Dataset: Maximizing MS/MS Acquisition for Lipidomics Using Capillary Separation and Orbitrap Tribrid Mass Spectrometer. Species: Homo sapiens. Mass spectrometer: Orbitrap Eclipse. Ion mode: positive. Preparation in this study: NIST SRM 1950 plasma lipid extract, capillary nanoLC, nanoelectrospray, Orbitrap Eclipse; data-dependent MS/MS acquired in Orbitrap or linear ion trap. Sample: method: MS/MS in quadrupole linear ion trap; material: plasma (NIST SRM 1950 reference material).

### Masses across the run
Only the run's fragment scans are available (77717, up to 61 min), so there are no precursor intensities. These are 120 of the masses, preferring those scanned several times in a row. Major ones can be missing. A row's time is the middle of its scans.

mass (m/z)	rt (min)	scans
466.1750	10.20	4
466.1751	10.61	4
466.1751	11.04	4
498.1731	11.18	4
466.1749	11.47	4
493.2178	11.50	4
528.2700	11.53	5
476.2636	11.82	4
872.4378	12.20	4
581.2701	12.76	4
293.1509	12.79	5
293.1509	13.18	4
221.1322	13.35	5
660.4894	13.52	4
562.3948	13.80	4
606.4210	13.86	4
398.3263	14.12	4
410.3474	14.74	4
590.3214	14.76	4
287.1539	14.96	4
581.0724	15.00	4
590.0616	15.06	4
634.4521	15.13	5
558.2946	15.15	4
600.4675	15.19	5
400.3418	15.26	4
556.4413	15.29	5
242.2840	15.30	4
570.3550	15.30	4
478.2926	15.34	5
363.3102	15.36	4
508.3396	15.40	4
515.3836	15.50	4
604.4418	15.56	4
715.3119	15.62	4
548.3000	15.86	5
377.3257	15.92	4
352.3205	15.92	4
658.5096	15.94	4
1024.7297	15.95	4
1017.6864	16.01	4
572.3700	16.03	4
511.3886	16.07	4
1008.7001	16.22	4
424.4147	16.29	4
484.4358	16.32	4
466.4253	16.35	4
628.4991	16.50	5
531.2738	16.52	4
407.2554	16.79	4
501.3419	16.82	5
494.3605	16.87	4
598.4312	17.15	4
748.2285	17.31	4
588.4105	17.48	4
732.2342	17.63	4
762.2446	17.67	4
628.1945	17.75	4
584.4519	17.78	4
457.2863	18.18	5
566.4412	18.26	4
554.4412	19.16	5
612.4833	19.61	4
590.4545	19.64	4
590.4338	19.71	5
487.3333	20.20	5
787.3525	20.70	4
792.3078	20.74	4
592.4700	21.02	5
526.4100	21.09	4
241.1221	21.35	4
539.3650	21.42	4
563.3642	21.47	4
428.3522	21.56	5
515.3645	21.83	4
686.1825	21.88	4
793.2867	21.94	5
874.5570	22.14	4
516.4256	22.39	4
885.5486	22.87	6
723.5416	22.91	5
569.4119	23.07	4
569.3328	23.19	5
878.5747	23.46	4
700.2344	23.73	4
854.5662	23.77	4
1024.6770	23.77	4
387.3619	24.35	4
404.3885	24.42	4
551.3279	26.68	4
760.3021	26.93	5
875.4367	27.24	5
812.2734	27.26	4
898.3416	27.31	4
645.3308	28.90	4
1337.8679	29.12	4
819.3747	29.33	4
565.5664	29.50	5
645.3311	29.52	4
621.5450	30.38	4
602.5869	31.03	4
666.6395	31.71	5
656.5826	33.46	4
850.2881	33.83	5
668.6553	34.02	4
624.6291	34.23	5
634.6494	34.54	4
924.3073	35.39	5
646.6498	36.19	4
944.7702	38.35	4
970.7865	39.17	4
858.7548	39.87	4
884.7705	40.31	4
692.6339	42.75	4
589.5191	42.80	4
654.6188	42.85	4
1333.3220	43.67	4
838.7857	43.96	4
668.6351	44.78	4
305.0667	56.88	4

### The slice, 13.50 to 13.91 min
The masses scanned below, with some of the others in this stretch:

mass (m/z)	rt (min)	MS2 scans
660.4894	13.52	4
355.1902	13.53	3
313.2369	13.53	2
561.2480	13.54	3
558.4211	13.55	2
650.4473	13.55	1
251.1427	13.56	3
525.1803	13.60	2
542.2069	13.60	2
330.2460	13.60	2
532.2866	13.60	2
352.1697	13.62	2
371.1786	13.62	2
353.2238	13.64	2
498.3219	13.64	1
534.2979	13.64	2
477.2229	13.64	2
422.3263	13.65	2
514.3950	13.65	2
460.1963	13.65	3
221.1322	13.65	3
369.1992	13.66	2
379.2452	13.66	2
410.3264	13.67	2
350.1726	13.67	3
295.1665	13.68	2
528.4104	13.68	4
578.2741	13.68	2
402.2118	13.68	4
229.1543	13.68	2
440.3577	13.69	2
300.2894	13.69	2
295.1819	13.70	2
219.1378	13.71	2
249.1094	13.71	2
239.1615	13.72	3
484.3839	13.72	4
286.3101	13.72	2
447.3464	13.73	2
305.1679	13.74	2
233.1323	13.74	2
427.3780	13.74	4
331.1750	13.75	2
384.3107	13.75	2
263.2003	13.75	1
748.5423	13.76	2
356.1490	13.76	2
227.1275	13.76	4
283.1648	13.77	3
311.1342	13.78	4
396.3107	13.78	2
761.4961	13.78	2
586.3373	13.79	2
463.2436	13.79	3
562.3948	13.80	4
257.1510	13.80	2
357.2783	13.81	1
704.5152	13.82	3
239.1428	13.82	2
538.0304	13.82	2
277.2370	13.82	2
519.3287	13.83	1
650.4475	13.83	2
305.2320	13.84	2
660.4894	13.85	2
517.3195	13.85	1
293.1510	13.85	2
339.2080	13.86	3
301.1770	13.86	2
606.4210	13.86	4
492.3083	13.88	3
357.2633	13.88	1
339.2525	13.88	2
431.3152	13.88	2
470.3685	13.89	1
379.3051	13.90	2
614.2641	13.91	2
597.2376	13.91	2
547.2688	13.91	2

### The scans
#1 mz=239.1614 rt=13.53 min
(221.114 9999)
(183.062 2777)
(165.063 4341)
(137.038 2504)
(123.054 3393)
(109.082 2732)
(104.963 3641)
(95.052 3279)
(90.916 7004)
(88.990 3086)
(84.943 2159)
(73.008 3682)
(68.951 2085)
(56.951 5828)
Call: No formula scored well. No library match.

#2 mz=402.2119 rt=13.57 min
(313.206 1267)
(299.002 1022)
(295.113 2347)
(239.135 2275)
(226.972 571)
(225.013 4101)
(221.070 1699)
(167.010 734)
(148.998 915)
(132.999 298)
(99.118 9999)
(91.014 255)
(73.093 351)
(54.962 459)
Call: Reads as siloxane background ion. This scan alone may not settle the call. Confidence 0.93.

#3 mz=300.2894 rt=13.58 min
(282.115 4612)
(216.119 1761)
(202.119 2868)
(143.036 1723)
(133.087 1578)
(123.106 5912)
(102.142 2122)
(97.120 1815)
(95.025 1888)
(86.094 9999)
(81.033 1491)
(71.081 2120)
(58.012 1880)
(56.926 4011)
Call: Tentative composition C18H38NO2+. Much of the strong signal is not assigned to this ion.

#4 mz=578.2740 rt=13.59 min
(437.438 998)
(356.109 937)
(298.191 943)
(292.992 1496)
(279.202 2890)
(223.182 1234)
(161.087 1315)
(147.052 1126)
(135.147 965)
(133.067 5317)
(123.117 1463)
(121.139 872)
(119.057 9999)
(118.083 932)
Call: No formula scored well. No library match.

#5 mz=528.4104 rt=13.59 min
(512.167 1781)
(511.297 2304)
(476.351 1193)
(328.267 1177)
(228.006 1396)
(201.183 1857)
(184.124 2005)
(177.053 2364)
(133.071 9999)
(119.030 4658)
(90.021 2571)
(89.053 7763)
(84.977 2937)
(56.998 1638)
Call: The ion is C26H58NO9+. This scan alone may not settle the call. Much of the strong signal is not assigned to this ion.

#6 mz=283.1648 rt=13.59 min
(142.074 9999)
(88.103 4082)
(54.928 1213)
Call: Tentative composition C14H23N2O4+. This scan alone may not settle the call. Confidence 0.71.
Chance of each structure for C7H11NO2 [2M+H]+:
  1-morpholin-4-ylprop-2-en-1-one, C=CC(=O)N1CCOCC1 24%
  not listed 76%

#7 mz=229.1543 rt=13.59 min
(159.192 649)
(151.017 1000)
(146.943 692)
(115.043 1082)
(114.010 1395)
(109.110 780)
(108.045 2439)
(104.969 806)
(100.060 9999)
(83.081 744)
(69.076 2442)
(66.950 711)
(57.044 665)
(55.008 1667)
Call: Tentative composition C11H21N2O3+. This scan alone may not settle the call.

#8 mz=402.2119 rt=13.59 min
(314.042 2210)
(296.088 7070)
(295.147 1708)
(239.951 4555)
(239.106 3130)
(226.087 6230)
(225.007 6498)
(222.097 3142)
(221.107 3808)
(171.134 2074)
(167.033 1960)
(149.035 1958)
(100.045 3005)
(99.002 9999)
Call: Reads as siloxane background ion. This scan alone may not settle the call. Confidence 0.93.

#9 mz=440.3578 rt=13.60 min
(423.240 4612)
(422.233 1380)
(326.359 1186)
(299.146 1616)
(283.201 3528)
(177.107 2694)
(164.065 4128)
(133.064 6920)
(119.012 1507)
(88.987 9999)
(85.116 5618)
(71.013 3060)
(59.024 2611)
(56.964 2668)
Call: Tentative composition C22H50NO7+. This scan alone may not settle the call.

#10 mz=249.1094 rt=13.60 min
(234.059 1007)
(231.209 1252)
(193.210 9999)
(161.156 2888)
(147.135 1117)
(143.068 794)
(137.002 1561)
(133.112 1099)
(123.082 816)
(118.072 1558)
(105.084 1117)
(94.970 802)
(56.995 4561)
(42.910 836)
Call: Tentative composition C12H18NaO4+. This scan alone may not settle the call.

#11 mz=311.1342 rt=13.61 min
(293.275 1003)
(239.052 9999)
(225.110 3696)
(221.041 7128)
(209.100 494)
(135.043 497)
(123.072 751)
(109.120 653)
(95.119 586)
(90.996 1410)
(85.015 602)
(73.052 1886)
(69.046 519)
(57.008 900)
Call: Reads as siloxane background ion. This scan alone may not settle the call. Confidence 0.93.

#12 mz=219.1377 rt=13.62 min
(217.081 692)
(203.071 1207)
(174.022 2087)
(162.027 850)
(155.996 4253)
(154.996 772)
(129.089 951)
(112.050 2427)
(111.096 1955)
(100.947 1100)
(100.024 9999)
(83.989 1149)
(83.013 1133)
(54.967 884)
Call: No formula scored well. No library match.

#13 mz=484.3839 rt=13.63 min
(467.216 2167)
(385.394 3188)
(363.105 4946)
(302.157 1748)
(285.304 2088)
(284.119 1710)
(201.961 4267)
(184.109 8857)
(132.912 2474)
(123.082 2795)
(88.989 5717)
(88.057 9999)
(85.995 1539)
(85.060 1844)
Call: Tentative composition C24H54NO8+. This scan alone may not settle the call. Much of the strong signal is not assigned to this ion.

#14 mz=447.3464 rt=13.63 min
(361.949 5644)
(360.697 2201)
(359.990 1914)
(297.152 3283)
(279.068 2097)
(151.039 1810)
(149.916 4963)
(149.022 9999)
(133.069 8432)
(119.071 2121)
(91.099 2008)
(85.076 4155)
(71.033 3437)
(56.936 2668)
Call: [M+H]+ of C28H46O4; a weak lead is Didecyl phthalate, CCCCCCCCCCOC(=O)c1ccccc1C(=O)OCCCCCCCCCC or something close to it. Much of the strong signal is not assigned to this ion.

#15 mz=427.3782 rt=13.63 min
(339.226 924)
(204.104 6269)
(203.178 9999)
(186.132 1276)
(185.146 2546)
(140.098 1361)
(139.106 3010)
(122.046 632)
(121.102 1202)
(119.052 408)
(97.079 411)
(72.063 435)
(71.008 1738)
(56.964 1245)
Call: Likely formula C26H50O4 ([M+H]+, ion C26H51O4+). Much of the strong signal is not assigned to this ion.

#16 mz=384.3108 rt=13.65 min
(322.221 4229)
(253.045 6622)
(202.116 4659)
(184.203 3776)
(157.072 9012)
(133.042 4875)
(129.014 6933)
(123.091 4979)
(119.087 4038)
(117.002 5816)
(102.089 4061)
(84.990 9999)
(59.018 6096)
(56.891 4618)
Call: No formula scored well. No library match.

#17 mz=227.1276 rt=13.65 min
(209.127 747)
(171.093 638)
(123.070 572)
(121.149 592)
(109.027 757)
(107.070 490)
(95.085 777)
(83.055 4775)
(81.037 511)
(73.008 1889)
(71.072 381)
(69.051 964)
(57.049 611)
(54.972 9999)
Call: The ion is C12H19O4+. This scan alone may not settle the call. Much of the strong signal is not assigned to this ion.

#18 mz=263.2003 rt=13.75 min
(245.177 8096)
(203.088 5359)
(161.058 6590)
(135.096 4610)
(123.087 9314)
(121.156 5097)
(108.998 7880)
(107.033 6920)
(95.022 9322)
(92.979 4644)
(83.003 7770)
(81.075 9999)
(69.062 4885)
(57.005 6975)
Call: Tentative composition C17H27O2+. Much of the strong signal is not assigned to this ion.

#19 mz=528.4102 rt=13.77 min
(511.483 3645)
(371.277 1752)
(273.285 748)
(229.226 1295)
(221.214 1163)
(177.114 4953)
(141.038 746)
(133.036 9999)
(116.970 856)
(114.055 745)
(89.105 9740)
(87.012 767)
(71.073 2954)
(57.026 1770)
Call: The ion is C26H58NO9+. This scan alone may not settle the call. Confidence 0.93.
Fragment ions:
  m/z 141.038 C3H9O6+
  m/z 177.114 C11H15NO+•

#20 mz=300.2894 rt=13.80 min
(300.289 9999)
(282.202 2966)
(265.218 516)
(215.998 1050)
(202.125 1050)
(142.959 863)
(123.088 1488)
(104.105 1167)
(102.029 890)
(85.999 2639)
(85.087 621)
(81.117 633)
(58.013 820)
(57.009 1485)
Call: Tentative composition C18H38NO2+. Much of the strong signal is not assigned to this ion.

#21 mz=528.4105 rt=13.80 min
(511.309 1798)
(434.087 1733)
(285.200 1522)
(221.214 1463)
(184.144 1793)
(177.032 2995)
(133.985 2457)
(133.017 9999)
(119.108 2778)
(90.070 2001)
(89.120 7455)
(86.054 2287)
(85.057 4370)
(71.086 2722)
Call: The ion is C26H58NO9+. This scan alone may not settle the call.

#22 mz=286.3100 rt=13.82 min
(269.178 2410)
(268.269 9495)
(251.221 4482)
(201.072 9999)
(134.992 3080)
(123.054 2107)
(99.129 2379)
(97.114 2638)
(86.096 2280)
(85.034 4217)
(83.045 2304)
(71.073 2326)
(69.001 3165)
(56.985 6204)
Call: No formula scored well. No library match.

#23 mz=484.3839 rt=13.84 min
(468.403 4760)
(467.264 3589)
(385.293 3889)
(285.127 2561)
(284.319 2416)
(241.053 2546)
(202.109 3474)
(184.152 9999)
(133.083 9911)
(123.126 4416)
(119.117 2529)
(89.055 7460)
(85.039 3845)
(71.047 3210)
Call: The ion is C24H54NO8+. This scan alone may not settle the call. Much of the strong signal is not assigned to this ion.

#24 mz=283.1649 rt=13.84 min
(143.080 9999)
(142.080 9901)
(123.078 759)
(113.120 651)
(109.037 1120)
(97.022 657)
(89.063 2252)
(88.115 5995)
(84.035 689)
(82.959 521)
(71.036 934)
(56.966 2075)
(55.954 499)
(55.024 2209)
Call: Tentative composition C14H23N2O4+. This scan alone may not settle the call. Much of the strong signal is not assigned to this ion.

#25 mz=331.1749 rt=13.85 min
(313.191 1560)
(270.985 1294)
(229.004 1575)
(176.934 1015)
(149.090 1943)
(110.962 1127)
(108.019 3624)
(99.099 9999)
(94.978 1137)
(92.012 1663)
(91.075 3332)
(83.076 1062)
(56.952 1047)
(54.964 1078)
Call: No formula scored well. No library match.

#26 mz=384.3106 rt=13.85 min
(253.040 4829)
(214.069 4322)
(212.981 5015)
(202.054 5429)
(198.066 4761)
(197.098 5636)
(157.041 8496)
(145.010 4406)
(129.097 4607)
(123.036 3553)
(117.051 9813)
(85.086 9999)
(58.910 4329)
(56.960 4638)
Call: No formula scored well. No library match.

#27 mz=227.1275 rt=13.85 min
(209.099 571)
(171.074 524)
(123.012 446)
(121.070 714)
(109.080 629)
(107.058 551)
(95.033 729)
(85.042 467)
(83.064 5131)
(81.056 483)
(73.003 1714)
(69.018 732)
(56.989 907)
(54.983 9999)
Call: The ion is C12H19O4+. This scan alone may not settle the call. Much of the strong signal is not assigned to this ion.

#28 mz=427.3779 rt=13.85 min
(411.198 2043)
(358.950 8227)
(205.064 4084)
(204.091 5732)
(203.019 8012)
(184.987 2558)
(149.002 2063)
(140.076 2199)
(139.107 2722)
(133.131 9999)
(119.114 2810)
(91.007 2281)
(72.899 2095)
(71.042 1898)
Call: The ion is C26H51O4+. This scan alone may not settle the call. Much of the strong signal is not assigned to this ion.

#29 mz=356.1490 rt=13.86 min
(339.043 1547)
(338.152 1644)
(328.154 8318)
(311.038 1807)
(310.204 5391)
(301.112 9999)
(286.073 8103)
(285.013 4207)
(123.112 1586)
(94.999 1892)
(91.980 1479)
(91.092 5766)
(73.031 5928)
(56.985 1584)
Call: Tentative composition C20H22NO5+.

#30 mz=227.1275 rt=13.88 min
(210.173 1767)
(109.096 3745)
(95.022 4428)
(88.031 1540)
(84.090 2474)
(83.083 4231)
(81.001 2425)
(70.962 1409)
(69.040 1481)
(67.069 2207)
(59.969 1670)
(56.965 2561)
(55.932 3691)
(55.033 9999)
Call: The ion is C12H19O4+. This scan alone may not settle the call. Much of the strong signal is not assigned to this ion.

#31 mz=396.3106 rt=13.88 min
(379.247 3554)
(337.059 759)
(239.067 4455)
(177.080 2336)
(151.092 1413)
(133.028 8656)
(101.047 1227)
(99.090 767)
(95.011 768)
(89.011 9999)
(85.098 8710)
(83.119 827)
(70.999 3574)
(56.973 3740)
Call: Tentative composition C23H42NO4+.

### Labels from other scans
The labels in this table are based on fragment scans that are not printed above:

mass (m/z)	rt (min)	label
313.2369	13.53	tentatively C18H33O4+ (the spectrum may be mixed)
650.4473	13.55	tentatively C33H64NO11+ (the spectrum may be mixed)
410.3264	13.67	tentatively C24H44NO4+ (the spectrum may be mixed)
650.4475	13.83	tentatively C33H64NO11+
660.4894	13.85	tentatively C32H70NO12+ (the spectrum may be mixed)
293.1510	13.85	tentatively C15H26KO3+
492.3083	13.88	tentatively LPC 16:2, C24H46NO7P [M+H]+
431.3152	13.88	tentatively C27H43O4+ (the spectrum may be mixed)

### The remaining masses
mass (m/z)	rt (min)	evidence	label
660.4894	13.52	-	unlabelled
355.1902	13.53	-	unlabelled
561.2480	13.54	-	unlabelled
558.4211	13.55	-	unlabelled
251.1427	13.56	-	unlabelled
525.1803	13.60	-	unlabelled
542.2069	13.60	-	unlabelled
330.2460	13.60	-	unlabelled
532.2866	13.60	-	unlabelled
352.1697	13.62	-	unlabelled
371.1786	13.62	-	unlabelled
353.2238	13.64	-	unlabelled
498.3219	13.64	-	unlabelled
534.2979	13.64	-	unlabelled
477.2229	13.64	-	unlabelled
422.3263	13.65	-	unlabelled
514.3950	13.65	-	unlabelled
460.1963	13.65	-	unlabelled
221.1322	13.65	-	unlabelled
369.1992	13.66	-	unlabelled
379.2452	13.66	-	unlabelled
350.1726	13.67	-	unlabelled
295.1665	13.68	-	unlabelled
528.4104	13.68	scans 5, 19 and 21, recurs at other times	probably C26H58NO9+ (the spectrum may be mixed) (perhaps background, or a peak's tail)
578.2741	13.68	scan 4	unlabelled
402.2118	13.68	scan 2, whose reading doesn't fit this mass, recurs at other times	unlabelled (perhaps background, or a peak's tail)
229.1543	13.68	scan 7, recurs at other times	tentatively C11H21N2O3+ (perhaps background, or a peak's tail)
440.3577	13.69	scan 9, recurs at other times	tentatively C22H50NO7+ (perhaps background, or a peak's tail)
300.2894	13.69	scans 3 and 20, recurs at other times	tentatively C18H38NO2+ (the spectrum may be mixed) (perhaps background, or a peak's tail)
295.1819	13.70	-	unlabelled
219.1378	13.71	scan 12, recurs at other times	unlabelled (perhaps background, or a peak's tail)
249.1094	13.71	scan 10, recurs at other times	tentatively C12H18NaO4+ (perhaps background, or a peak's tail)
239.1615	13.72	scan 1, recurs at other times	unlabelled (perhaps background, or a peak's tail)
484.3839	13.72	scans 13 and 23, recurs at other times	tentatively C24H54NO8+ (the spectrum may be mixed) (perhaps background, or a peak's tail)
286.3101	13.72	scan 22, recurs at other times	unlabelled (perhaps background, or a peak's tail)
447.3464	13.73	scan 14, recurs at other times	tentatively Didecyl phthalate or an isomer, C28H46O4 [M+H]+ (the spectrum may be mixed), usually a lab contaminant (perhaps background, or a peak's tail)
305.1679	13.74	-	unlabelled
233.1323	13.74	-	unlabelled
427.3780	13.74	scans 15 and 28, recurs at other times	probably C26H50O4 [M+H]+ (the spectrum may be mixed) (perhaps background, or a peak's tail)
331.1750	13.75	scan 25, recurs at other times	unlabelled (perhaps background, or a peak's tail)
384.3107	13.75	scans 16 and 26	unlabelled
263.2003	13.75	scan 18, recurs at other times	tentatively C17H27O2+ (the spectrum may be mixed) (perhaps background, or a peak's tail)
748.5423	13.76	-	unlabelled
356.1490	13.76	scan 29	tentatively C20H22NO5+
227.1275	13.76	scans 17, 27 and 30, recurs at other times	probably C12H19O4+ (the spectrum may be mixed) (perhaps background, or a peak's tail)
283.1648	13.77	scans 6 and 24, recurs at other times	tentatively C14H23N2O4+ (perhaps background, or a peak's tail)
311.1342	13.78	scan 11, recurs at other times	probably a siloxane background ion (perhaps background, or a peak's tail)
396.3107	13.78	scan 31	tentatively C23H42NO4+
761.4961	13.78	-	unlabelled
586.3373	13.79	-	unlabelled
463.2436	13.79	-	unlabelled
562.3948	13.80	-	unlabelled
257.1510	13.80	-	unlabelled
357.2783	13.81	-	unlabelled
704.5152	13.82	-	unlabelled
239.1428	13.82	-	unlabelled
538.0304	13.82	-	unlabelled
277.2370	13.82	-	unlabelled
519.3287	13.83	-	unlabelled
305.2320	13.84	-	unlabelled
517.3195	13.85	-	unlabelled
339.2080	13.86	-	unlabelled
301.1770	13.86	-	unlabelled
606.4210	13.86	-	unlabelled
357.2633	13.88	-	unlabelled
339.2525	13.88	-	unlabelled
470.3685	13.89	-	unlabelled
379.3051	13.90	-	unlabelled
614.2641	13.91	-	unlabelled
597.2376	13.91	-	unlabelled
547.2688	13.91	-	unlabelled